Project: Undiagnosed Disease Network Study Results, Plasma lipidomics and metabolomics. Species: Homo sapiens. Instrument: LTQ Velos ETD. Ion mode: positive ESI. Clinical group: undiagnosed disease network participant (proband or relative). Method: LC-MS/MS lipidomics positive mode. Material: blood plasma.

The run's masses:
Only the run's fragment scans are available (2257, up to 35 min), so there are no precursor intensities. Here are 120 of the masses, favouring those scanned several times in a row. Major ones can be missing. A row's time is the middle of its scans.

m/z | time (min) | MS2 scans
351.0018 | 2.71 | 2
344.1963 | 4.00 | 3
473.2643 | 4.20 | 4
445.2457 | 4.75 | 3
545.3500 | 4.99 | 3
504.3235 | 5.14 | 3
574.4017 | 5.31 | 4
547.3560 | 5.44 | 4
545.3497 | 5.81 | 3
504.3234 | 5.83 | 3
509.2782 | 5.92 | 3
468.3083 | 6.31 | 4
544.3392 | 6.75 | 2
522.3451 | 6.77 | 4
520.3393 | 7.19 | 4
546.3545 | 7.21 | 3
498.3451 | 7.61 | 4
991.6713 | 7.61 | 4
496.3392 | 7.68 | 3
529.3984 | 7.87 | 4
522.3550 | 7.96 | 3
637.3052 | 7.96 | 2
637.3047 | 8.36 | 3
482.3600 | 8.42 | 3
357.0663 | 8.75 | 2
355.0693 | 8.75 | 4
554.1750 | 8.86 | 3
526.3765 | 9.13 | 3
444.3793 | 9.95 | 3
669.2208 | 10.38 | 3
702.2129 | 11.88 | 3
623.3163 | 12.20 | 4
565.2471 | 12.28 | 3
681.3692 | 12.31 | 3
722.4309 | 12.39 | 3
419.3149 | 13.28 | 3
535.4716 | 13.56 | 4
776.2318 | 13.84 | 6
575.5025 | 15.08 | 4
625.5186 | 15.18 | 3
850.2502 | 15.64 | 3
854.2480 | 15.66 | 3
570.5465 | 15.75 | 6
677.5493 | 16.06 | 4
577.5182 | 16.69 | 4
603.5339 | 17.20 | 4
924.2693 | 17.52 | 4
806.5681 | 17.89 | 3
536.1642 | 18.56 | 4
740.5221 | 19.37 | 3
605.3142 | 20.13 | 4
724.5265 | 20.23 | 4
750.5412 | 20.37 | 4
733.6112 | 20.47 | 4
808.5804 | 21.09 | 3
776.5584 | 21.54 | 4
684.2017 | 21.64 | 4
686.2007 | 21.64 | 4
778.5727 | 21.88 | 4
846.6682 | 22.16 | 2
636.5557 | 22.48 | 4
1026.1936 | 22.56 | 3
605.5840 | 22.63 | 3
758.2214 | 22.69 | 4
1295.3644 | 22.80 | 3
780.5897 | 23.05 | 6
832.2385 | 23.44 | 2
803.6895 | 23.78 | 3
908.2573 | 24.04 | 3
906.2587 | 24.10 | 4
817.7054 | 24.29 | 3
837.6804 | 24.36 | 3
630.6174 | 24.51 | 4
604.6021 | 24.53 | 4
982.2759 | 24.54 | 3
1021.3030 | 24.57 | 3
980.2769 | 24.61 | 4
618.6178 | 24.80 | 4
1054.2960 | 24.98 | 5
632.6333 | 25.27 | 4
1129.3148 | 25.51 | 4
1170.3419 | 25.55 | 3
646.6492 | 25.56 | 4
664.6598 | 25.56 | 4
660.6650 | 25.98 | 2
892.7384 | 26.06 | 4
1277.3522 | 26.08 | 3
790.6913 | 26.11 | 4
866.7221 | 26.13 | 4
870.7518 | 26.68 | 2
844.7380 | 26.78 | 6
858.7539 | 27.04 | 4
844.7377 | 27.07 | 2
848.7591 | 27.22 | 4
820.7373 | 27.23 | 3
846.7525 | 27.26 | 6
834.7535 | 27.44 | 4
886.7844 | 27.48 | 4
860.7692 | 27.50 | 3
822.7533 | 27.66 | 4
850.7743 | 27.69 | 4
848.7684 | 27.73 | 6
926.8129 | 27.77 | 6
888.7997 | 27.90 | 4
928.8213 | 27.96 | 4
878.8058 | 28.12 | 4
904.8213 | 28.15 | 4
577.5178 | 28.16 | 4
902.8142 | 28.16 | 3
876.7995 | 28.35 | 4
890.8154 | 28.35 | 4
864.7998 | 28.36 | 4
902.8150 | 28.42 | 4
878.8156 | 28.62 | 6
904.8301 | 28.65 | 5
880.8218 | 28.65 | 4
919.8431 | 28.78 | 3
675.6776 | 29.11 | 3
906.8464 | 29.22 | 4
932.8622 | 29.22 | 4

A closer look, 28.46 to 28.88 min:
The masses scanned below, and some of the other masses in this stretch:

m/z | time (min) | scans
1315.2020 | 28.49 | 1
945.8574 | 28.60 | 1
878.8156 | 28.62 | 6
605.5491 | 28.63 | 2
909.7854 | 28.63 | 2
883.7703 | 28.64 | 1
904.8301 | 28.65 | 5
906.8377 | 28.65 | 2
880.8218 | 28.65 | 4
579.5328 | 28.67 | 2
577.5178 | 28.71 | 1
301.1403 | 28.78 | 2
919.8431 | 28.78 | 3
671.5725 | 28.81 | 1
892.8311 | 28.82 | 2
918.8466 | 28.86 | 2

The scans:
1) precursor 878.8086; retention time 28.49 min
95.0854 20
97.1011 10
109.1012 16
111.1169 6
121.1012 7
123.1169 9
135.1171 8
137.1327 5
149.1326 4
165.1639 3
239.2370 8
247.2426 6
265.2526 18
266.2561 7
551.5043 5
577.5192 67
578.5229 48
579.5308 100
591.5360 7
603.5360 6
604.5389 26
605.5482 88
Best ion formula, uncertain: C55H106NO6+. The selected precursor is its M+2 isotope peak.

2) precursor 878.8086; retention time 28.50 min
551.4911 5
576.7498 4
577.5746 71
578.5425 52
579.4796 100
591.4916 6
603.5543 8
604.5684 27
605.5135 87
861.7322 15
Best ion formula, uncertain: C55H106NO6+. The selected precursor is its M+2 isotope peak.

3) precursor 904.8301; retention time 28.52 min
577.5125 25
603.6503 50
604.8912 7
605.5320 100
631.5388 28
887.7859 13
Ion formula C57H110NO6+; adduct and structure open. This scan alone may not settle the call.

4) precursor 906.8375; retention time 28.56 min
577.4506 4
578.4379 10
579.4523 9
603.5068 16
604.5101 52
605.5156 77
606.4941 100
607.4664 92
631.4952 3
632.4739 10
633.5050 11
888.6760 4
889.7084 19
Best ion formula, uncertain: C57H110NO6+. The selected precursor is its M+2 isotope peak.

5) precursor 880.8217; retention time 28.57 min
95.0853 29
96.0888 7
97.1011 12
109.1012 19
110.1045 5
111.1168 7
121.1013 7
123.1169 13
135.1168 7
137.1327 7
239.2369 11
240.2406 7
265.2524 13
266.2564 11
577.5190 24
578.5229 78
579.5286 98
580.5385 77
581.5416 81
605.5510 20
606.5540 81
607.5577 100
Ion formula C55H108NO6+; adduct and structure open. The selected precursor is its M+2 isotope peak.

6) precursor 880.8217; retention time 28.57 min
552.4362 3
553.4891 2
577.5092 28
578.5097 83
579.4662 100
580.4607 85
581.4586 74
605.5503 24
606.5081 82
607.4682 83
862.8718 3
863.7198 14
Best ion formula, uncertain: C55H108NO6+. The selected precursor is its M+2 isotope peak.

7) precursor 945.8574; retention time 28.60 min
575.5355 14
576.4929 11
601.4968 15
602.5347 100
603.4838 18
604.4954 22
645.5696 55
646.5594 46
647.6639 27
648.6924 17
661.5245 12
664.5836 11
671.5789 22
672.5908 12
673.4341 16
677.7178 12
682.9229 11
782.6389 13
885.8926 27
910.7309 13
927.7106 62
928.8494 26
Best ion formula, uncertain: C59H113N2O6+. Another ion of the same compound would help confirm this.

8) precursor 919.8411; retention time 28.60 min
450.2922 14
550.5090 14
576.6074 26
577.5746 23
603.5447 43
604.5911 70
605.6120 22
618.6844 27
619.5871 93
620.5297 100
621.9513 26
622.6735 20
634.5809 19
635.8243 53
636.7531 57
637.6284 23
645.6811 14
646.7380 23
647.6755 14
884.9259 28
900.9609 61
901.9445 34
Best ion formula, uncertain: C57H111N2O6+. Another ion of the same compound would help confirm this.

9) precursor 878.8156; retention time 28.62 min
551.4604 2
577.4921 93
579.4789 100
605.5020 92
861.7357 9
Ion formula C55H108NO6+; adduct and structure open. This scan alone may not settle the call. Much of the strong signal is not assigned to this ion.

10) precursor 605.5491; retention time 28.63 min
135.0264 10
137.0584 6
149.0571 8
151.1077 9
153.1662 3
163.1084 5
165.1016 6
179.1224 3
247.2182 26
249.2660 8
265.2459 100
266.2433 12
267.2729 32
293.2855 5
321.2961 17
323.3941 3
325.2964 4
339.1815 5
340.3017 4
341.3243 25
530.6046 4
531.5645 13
Ion formula C39H73O4+; adduct and structure open. This scan alone may not settle the call. Much of the strong signal is not assigned to this ion.

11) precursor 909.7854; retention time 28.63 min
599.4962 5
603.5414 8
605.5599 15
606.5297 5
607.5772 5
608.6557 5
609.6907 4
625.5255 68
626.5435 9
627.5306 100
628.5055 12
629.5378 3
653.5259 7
C57H106NaO6+; most likely C57H106O6 as [M+Na]+. No structure assigned. This scan alone may not settle the call.
Peak assignments:
  607.5772 = C41H76NaO+
  627.5306 = C39H72NaO4+
  628.5055 = C38H69NaO5+•

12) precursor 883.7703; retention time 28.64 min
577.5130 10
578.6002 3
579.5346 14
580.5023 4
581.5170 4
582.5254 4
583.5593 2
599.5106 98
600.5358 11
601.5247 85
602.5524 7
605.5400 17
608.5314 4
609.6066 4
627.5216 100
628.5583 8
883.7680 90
Ion formula C55H104NaO6+; adduct and structure open. Another ion of the same compound would help confirm this. Much of the strong signal is not assigned to this ion.

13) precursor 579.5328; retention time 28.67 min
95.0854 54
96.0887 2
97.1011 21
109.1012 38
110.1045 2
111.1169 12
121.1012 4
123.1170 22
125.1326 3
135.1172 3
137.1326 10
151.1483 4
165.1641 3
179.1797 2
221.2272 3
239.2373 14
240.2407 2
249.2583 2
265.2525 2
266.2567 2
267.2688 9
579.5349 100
Best ion formula, uncertain: C37H71O4+.
Peak assignments:
  95.0854 = C7H11+
  97.1011 = C7H13+
  109.1012 = C8H13+
  111.1169 = C8H15+
  121.1012 = C9H13+
  123.1170 = C9H15+
  125.1326 = C9H17+
  135.1172 = C10H15+
  137.1326 = C10H17+
  151.1483 = C11H19+
  165.1641 = C12H21+
  221.2272 = C16H29+
  239.2373 = C16H31O+
  267.2688 = C18H35O+
  579.5349 = C37H71O4+ precursor

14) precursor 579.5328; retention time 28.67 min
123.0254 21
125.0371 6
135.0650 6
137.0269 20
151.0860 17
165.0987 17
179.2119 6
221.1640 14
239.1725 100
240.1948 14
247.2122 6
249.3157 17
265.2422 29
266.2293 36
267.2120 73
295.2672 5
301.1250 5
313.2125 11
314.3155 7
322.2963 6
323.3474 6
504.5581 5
Ion formula C37H71O4+; adduct and structure open. This scan alone may not settle the call. Much of the strong signal is not assigned to this ion.

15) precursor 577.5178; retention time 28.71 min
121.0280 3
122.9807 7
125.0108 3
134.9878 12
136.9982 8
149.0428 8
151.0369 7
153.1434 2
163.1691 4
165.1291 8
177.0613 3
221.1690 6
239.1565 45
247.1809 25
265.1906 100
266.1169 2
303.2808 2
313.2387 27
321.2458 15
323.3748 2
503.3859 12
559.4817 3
Ion formula C37H69O4+; adduct and structure open. This scan alone may not settle the call. Much of the strong signal is not assigned to this ion.

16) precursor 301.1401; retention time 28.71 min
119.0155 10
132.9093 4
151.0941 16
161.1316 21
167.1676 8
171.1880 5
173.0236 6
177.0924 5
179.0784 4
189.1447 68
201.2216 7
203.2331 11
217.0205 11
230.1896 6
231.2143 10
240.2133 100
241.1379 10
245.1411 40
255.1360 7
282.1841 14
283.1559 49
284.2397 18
Best ion formula, uncertain: C16H22NaO4+. This scan alone may not settle the call. Much of the strong signal is not assigned to this ion.

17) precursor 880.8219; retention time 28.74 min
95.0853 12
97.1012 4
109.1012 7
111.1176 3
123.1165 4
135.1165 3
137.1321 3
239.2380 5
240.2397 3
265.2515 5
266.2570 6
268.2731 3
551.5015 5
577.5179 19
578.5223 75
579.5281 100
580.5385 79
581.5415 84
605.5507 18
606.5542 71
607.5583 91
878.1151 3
Ion formula C55H108NO6+; adduct and structure open. The selected precursor is its M+2 isotope peak.

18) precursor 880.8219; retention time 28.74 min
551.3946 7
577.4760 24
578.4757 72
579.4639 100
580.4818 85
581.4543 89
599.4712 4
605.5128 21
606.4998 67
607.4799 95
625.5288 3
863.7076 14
Best ion formula, uncertain: C55H108NO6+. The selected precursor is its M+2 isotope peak.

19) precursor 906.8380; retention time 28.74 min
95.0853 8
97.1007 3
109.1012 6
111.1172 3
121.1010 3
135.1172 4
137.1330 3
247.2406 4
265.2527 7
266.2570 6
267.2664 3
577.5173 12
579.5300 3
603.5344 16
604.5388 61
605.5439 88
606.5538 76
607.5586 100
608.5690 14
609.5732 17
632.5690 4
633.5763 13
Best ion formula, uncertain: C57H110NO6+. The selected precursor is its M+2 isotope peak.

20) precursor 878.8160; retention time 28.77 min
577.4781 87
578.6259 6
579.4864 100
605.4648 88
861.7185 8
Best ion formula, uncertain: C55H108NO6+. Much of the strong signal is not assigned to this ion.

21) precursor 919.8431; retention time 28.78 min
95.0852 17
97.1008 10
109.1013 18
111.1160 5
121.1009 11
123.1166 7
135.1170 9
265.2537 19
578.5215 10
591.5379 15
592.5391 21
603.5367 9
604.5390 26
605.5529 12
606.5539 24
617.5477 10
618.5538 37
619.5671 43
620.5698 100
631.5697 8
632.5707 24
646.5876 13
Ion formula C57H111N2O6+; adduct and structure open. Another ion of the same compound would help confirm this.

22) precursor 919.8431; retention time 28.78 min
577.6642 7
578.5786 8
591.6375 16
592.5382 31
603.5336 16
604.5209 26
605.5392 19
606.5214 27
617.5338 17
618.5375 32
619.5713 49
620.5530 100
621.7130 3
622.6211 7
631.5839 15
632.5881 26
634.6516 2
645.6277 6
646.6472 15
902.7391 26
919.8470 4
Best ion formula, uncertain: C57H111N2O6+. Another ion of the same compound would help confirm this.

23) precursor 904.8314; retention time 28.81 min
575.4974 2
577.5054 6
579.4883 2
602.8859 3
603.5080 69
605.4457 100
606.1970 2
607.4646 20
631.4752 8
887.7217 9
Comes out with scan 11, and the two masses fit one molecule, C57H106O6, as [M+Na]+ there and [M+NH4]+ here. So this ion is probably C57H110NO6+.

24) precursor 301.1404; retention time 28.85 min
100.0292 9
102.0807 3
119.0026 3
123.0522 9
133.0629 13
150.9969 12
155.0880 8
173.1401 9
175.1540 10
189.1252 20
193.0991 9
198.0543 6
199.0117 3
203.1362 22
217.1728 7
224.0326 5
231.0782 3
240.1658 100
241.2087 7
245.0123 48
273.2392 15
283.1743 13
Best ion formula, uncertain: C16H22NaO4+. This scan alone may not settle the call. Much of the strong signal is not assigned to this ion.

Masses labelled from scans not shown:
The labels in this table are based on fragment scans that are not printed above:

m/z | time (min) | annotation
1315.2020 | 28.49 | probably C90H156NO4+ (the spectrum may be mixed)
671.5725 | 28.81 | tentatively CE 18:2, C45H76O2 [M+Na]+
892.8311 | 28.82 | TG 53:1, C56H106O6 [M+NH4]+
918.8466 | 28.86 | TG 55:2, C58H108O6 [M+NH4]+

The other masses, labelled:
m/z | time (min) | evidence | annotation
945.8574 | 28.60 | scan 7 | tentatively C59H113N2O6+
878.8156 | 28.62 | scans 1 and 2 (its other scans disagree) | perhaps an isotope peak of C55H106NO6+
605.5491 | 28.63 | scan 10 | probably C39H73O4+ (the spectrum may be mixed)
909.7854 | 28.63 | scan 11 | probably C57H106O6 [M+Na]+
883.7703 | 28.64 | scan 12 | probably C55H104NaO6+ (the spectrum may be mixed)
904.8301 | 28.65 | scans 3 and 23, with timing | probably [M+NH4]+ of the molecule that gives 909.7854 (C57H106O6)
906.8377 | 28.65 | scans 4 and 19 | perhaps an isotope peak of C57H110NO6+
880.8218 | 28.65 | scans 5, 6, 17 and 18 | perhaps an isotope peak of C55H108NO6+
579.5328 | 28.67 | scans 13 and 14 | tentatively C37H71O4+
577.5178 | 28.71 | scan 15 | probably C37H69O4+ (the spectrum may be mixed)
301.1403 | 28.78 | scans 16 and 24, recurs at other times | tentatively C16H22NaO4+ (the spectrum may be mixed) (perhaps background, or a peak's tail)
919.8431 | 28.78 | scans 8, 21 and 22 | tentatively C57H111N2O6+

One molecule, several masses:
- At 28.63 min, 2 masses probably come from one molecule, C57H106O6: 909.7854 [M+Na]+ and 904.8301 [M+NH4]+.